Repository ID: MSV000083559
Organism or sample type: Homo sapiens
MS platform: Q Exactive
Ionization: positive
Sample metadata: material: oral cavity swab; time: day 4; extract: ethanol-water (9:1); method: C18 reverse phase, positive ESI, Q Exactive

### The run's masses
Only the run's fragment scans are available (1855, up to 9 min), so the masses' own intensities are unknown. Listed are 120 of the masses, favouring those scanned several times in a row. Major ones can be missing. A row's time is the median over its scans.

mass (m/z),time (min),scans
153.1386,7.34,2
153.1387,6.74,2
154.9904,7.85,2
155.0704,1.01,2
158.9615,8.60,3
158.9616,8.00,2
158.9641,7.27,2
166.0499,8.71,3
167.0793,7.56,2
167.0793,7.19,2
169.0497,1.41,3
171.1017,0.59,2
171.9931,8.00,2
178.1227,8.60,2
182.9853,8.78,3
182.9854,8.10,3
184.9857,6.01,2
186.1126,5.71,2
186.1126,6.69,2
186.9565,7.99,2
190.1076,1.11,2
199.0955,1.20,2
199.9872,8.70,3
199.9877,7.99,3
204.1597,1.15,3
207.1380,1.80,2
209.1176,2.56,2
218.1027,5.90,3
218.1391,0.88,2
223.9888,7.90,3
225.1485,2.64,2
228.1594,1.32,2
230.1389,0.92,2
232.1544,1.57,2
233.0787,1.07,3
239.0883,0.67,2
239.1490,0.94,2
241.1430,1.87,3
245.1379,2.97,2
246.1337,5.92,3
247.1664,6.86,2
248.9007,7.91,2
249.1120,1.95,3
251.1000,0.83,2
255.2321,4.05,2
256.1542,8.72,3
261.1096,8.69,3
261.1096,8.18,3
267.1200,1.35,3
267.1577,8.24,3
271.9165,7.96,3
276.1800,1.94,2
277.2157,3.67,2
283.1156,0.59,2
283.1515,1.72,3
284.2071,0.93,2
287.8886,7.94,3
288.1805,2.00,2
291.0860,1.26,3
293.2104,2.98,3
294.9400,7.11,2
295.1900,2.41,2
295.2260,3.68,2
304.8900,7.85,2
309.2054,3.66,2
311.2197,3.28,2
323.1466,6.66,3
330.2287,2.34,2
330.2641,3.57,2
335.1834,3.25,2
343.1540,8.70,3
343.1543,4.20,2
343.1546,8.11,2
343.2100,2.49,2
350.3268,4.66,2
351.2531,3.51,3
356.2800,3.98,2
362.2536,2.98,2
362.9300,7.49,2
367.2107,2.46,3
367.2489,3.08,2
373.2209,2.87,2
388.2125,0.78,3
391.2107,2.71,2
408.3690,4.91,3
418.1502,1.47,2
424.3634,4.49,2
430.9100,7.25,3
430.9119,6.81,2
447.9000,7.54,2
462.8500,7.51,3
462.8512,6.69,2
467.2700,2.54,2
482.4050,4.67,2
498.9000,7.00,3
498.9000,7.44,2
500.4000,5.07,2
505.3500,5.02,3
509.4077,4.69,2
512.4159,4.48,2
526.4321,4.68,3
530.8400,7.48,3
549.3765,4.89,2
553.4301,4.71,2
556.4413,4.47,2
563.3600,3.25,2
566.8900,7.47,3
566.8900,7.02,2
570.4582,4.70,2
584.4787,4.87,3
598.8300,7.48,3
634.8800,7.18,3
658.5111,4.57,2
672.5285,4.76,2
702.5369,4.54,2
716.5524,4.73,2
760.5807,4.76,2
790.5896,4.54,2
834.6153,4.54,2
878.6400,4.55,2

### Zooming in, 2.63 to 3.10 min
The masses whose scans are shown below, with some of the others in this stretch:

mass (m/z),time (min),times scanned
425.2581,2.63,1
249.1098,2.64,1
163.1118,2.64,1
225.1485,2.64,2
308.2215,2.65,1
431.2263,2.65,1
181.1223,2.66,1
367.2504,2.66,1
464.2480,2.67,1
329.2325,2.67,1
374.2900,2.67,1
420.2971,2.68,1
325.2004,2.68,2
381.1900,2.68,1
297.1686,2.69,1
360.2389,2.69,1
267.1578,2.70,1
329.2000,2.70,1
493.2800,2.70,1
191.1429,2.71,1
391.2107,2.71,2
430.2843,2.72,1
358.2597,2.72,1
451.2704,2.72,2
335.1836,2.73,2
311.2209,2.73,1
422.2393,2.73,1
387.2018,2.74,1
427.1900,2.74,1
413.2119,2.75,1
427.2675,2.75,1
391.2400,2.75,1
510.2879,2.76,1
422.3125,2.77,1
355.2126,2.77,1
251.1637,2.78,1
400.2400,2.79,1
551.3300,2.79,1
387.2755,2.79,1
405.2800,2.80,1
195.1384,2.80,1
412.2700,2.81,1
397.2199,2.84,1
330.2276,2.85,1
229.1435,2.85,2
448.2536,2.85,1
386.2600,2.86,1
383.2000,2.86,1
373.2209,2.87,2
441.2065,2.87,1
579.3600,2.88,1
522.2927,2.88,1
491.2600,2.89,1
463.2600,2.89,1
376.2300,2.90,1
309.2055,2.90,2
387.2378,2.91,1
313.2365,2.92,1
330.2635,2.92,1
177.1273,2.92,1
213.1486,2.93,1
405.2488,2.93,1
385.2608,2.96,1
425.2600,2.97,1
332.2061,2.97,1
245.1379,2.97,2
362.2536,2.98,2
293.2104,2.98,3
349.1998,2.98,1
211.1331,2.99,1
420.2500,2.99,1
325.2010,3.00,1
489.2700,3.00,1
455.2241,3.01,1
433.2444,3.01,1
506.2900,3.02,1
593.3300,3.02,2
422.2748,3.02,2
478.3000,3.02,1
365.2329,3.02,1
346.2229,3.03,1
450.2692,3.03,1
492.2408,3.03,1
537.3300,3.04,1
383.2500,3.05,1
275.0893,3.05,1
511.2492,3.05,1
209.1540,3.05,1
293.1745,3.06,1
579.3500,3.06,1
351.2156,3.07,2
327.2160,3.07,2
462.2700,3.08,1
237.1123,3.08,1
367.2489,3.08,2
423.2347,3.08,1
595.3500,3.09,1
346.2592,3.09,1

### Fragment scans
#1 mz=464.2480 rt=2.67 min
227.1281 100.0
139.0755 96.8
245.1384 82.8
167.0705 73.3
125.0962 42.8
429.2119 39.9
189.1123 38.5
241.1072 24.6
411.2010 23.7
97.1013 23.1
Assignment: Ion formula probably C21H38NO10+.

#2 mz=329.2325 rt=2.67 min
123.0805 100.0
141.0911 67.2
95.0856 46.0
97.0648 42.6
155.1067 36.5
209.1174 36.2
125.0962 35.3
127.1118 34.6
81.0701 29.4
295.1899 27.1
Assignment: Ion C18H33O5+, likely [M+H]+ of C18H32O5; structure open.

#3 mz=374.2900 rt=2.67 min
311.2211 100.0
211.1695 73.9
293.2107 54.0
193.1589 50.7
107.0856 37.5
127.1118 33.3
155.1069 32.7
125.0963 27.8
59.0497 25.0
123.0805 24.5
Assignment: The ion is C20H40NO5+. This scan alone may not settle the call.

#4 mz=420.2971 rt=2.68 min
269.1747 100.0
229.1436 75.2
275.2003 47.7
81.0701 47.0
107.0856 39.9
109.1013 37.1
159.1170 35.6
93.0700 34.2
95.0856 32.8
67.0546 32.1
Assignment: Ion C21H42NO7+, likely [M+NH4]+ of C21H38O7; structure open.

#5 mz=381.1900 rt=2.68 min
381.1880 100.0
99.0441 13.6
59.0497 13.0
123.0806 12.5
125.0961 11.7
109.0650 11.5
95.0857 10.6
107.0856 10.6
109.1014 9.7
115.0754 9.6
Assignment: Ion formula probably C18H30NaO7+. Another ion of the same compound would help confirm this.

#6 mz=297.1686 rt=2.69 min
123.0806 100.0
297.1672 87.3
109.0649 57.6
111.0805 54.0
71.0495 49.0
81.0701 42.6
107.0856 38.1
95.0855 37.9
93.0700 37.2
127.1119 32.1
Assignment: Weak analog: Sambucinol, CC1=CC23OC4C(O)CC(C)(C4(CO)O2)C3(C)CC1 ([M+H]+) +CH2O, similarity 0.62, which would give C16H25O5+. Tentative formulas, best first: C16H25O5+ 0.87. Small ions: 109.0649 C7H9O+, 107.0856 C8H11+, 95.0855 C7H11+, 81.0701 C6H9+, 71.0495 C4H7O+.

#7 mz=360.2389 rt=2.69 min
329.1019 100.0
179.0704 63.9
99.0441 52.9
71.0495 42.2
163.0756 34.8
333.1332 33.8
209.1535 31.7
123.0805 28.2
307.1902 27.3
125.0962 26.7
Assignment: Ion C18H34NO6+, likely [M+NH4]+ of C18H30O6; structure open.

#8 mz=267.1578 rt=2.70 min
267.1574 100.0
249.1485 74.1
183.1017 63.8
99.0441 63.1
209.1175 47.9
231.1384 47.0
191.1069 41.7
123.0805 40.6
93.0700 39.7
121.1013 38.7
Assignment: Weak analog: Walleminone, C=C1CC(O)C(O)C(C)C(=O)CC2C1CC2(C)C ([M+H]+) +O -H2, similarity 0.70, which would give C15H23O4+. Tentative formulas, best first: C15H23O4+ 0.89. Neutral losses: H2O to 249.1485. Small ions: 99.0441 C5H7O2+, 93.0700 C7H9+.

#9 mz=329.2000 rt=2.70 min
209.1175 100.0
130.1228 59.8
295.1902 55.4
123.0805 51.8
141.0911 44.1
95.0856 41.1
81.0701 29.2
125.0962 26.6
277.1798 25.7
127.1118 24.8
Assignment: Small ions: 141.0911 C8H13O2+, 130.1228 C7H16NO+, 127.1118 C8H15O+, 95.0856 C7H11+, 81.0701 C6H9+.

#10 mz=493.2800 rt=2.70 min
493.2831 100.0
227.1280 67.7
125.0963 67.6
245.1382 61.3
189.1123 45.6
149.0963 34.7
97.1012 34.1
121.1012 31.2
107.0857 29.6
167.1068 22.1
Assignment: Ion formula probably C27H41O8+. This scan alone may not settle the call.

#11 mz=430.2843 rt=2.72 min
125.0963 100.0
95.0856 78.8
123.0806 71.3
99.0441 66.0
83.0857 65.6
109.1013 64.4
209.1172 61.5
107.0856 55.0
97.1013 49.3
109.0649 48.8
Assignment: Small ions: 109.1013 C8H13+, 107.0856 C8H11+, 99.0441 C5H7O2+, 95.0856 C7H11+, 83.0857 C6H11+.

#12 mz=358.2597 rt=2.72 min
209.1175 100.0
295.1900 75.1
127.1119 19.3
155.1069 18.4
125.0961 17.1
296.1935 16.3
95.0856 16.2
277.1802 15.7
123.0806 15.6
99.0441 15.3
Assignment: Ion formula probably C19H36NO5+.

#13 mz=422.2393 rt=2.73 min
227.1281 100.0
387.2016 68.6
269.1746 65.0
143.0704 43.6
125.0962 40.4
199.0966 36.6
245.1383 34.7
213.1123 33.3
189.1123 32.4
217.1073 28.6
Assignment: Ion formula probably C19H36NO9+.

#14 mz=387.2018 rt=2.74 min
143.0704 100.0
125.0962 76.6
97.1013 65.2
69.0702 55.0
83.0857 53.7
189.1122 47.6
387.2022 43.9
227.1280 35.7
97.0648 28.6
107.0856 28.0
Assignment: Ion C19H31O8+, likely [M+H]+ of C19H30O8; structure open.

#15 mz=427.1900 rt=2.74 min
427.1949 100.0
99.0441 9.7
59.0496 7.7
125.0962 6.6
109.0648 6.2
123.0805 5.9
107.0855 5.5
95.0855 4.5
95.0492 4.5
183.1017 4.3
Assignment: Tentative formulas, best first: C28H27O4+ 0.75. Small ions: 107.0855 C8H11+, 99.0441 C5H7O2+, 95.0855 C7H11+, 95.0492 C6H7O+, 59.0496 C3H7O+.

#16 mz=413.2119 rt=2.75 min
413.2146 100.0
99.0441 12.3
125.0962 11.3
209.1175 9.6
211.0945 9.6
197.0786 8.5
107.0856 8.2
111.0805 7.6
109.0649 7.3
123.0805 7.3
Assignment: [M+Na]+ of C15H30N6O6; best candidate, uncertain: Hexa(methoxymethyl)melamine, COCN(COC)c1nc(N(COC)COC)nc(N(COC)COC)n1. Another ion of the same compound would help confirm this.

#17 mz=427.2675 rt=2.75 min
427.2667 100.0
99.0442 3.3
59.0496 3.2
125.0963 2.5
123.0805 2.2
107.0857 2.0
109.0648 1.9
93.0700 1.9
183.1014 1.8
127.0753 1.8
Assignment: Ion formula probably C21H40NaO7+. Another ion of the same compound would help confirm this.

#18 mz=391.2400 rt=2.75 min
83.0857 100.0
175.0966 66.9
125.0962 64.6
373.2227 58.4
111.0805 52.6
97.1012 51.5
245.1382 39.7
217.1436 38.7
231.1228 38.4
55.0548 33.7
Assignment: Small ions: 111.0805 C7H11O+, 97.1012 C7H13+, 83.0857 C6H11+, 55.0548 C4H7+.

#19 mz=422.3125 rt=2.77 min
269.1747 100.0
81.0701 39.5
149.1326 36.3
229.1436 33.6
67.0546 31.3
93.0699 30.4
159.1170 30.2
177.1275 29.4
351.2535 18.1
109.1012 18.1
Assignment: The ion is C21H44NO7+.

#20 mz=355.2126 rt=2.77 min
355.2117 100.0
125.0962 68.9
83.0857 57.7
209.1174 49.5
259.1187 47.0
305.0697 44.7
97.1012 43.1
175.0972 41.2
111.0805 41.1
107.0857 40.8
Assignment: Ion formula probably C19H31O6+.

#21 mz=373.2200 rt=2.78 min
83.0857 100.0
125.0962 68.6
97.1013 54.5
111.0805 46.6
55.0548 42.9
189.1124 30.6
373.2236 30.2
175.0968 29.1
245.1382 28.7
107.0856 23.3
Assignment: Ion C19H33O7+, likely [M+H]+ of C19H32O7; structure open.

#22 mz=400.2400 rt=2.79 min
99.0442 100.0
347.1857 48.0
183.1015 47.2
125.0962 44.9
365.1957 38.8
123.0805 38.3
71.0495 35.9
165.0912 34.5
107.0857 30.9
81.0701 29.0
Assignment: Small ions: 107.0857 C8H11+, 99.0442 C5H7O2+, 81.0701 C6H9+, 71.0495 C4H7O+.

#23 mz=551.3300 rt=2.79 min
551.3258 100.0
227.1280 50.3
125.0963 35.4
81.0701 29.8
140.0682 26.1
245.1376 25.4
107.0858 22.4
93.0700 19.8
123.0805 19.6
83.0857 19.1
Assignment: Small ions: 107.0858 C8H11+, 93.0700 C7H9+, 83.0857 C6H11+, 81.0701 C6H9+.

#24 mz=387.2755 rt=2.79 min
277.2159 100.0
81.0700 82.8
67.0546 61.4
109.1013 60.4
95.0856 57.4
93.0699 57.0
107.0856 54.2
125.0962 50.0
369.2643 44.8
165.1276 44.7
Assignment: Ion C21H39O6+, likely [M+H]+ of C21H38O6; structure open.

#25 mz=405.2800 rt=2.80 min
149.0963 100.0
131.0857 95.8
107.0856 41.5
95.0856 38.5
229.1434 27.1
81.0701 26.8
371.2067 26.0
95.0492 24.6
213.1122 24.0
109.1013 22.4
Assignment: Ion formula probably C16H41N2O9+. Another ion of the same compound would help confirm this.

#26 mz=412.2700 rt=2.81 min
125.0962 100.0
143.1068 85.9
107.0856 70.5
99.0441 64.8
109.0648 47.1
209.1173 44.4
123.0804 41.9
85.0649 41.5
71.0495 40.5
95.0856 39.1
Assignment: Ion formula probably C22H38NO6+. Another ion of the same compound would help confirm this.

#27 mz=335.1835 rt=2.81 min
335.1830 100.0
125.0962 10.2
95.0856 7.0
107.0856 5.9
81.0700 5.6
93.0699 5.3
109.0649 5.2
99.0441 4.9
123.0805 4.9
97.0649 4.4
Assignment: Ion formula probably C17H28NaO5+. This scan alone may not settle the call.
Possible structures for C17H28O5 [M+Na]+ (probability):
Arteether, CCOC1OC2OC3(C)CCC4C(C)CCC(C1C)C24OO3, p=0.07
C=CCC1(C)C2OC(C)(C)OC2OC1(C)C1COC(C)(C)O1, p=0.05
not listed, p=0.88

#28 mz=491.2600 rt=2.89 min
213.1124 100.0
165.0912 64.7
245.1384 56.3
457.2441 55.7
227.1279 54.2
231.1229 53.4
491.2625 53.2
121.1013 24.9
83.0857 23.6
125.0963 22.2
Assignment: Ion C25H40NaO8+, likely [M+Na]+ of C25H40O8; structure open. This scan alone may not settle the call.

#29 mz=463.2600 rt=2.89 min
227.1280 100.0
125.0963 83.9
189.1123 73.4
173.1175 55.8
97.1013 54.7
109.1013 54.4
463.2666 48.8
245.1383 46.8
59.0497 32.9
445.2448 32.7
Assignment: Tentative formulas, best first: C26H40O5P+ 0.09. Small ions: 173.1175 C9H17O3+, 109.1013 C8H13+, 97.1013 C7H13+, 59.0497 C3H7O+.

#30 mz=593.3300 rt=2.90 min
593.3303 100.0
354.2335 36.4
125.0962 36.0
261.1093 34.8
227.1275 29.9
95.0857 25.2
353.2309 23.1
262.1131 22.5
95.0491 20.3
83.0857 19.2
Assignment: Ion formula probably C30H50NaO10+. Another ion of the same compound would help confirm this.

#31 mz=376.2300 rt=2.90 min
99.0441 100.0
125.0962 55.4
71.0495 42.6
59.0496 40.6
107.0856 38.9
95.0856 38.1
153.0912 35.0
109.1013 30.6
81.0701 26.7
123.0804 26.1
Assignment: Tentative formulas, best first: C16H35NNaO7+ 0.76; C22H34NO2S+ 0.22. The first would be C16H35NO7 as [M+Na]+. Small ions: 107.0856 C8H11+, 99.0441 C5H7O2+, 95.0856 C7H11+, 71.0495 C4H7O+, 59.0496 C3H7O+.

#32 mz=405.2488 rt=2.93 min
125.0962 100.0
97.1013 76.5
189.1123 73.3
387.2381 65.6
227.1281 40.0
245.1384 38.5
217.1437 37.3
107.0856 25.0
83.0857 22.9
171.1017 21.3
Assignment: Ion formula probably C20H37O8+.

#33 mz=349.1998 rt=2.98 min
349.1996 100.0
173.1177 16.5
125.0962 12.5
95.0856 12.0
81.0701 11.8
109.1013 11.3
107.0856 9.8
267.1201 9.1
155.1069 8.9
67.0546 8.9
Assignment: Ion formula probably C18H30NaO5+.

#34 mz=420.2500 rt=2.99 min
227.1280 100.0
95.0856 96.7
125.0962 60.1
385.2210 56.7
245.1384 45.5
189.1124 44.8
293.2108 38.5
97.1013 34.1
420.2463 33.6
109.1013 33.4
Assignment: Tentative formulas, best first: C20H39NO6P+ 0.21; C22H34N3O5+ 0.21. Small ions: 109.1013 C8H13+, 97.1013 C7H13+, 95.0856 C7H11+.

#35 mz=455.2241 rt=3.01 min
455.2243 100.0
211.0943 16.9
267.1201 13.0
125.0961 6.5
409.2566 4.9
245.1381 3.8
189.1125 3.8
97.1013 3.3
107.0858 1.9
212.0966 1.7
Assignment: Ion formula probably C21H36NaO9+.

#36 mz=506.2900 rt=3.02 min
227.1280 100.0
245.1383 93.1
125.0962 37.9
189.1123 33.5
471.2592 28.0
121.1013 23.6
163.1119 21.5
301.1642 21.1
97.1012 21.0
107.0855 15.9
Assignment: Small ions: 163.1119 C11H15O+, 107.0855 C8H11+, 97.1012 C7H13+.

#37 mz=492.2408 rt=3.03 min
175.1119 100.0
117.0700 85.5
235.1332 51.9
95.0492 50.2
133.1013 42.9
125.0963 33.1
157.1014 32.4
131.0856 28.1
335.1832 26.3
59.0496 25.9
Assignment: Ion C22H38NO11+, likely [M+NH4]+ of C22H34O11; structure open. This scan alone may not settle the call.

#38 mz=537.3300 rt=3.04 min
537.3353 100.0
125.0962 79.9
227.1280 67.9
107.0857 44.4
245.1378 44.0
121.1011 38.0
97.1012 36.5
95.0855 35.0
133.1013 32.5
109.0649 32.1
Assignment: Small ions: 133.1013 C10H13+, 109.0649 C7H9O+, 107.0857 C8H11+, 97.1012 C7H13+, 95.0855 C7H11+.

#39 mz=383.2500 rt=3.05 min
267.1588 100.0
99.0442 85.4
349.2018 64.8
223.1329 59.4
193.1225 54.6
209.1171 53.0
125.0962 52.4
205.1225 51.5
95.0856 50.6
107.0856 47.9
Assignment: Small ions: 107.0856 C8H11+, 99.0442 C5H7O2+, 95.0856 C7H11+.

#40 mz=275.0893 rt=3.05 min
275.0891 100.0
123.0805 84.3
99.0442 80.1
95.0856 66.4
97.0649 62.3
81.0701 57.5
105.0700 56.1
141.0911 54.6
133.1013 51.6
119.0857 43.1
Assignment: Ion C13H16NaO5+, likely [M+Na]+ of C13H16O5; structure open.

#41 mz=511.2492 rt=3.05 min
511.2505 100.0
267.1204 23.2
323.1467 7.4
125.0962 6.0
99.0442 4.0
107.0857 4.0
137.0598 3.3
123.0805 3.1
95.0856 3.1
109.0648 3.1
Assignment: Ion formula probably C24H40NaO10+.

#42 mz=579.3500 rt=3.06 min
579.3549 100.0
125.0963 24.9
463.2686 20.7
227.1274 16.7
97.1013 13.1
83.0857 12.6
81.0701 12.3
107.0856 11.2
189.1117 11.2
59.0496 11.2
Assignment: Tentative formulas, best first: C32H51O9+ 0.19. Small ions: 107.0856 C8H11+, 97.1013 C7H13+, 83.0857 C6H11+, 81.0701 C6H9+, 59.0496 C3H7O+.

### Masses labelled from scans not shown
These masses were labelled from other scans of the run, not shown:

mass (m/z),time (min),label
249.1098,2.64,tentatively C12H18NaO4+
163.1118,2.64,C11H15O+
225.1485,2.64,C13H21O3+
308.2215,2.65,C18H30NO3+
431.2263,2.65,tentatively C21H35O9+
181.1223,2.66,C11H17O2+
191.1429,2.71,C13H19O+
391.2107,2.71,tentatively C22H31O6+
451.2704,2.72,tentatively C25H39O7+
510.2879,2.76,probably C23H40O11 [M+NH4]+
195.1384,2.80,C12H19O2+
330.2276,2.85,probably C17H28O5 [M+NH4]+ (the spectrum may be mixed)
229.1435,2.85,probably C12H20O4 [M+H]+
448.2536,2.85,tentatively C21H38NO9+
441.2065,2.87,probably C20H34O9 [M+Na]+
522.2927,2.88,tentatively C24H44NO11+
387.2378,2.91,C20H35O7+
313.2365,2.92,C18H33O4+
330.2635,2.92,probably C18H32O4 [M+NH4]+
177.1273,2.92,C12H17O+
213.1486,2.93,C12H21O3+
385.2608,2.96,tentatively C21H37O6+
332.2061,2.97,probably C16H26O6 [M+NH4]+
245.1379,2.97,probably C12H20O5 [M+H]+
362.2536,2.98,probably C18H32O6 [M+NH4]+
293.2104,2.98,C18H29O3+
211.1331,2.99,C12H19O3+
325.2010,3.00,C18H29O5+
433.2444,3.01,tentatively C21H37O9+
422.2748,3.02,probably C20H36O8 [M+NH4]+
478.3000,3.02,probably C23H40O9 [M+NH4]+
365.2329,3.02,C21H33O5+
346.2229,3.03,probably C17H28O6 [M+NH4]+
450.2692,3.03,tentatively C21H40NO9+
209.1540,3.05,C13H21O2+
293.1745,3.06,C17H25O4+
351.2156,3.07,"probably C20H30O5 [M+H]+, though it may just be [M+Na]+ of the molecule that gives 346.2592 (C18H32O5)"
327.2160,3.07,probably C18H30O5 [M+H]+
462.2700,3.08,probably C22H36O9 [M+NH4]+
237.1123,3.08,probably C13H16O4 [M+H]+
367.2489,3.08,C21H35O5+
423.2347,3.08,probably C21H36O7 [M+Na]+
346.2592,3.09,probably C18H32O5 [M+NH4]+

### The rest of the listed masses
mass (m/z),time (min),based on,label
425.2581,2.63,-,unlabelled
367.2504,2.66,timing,probably [M+H-2H2O]+ of the molecule that gives 420.2971 (C21H38O7)
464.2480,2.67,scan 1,tentatively C21H38NO10+
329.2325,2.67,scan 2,probably C18H32O5 [M+H]+
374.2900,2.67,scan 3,probably C20H40NO5+
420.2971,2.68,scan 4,probably C21H38O7 [M+NH4]+
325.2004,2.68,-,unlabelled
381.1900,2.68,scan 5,tentatively C18H30NaO7+
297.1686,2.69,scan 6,unlabelled
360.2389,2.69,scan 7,probably C18H30O6 [M+NH4]+
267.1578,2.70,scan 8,unlabelled
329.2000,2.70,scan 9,unlabelled
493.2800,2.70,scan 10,tentatively C27H41O8+
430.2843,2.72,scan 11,unlabelled
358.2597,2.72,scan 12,tentatively C19H36NO5+
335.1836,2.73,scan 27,tentatively C17H28NaO5+
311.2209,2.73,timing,probably [M+H-H2O]+ of the molecule that gives 329.2325 (C18H32O5)
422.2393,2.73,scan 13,tentatively C19H36NO9+
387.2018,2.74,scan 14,probably C19H30O8 [M+H]+
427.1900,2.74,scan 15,unlabelled
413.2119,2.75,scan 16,"tentatively Hexa(methoxymethyl)melamine, C15H30N6O6 [M+Na]+, usually a lab contaminant"
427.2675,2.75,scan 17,tentatively C21H40NaO7+
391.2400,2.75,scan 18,unlabelled
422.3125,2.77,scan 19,C21H44NO7+
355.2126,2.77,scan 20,tentatively C19H31O6+
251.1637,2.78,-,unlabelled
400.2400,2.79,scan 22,unlabelled
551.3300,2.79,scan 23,unlabelled
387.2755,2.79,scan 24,probably C21H38O6 [M+H]+
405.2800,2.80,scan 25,tentatively C16H41N2O9+
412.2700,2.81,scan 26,tentatively C22H38NO6+
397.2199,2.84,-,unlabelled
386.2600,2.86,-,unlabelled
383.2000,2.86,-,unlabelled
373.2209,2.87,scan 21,probably C19H32O7 [M+H]+
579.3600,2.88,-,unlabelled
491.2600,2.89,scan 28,probably C25H40O8 [M+Na]+
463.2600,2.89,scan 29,unlabelled
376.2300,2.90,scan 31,unlabelled
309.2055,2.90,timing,probably [M+H-2H2O]+ of the molecule that gives 362.2536 (C18H32O6)
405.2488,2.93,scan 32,tentatively C20H37O8+
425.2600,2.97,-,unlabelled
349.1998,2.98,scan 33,tentatively C18H30NaO5+
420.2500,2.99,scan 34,unlabelled
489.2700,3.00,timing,probably [2M+H]+ of the molecule that gives 245.1379 (C12H20O5)
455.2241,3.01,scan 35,tentatively C21H36NaO9+
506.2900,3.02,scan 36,unlabelled
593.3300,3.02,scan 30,tentatively C30H50NaO10+
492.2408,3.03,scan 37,probably C22H34O11 [M+NH4]+
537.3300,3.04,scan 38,unlabelled
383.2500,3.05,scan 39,unlabelled
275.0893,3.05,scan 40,probably C13H16O5 [M+Na]+
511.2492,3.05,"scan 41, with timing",probably [2M+Na]+ of the molecule that gives 245.1379 (C12H20O5)
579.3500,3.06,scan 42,unlabelled
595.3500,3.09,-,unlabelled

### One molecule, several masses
- At 2.67 min, 2 masses probably come from one molecule, C18H32O5: 329.2325 [M+H]+ and 311.2209 [M+H-H2O]+.
- At 2.68 min, 2 masses probably come from one molecule, C21H38O7: 420.2971 [M+NH4]+ and 367.2504 [M+H-2H2O]+.
- At 2.97 min, 3 masses probably come from one molecule, C12H20O5: 245.1379 [M+H]+, 489.2700 [2M+H]+ and 511.2492 [2M+Na]+.
- At 2.98 min, 2 masses probably come from one molecule, C18H32O6: 362.2536 [M+NH4]+ and 309.2055 [M+H-2H2O]+.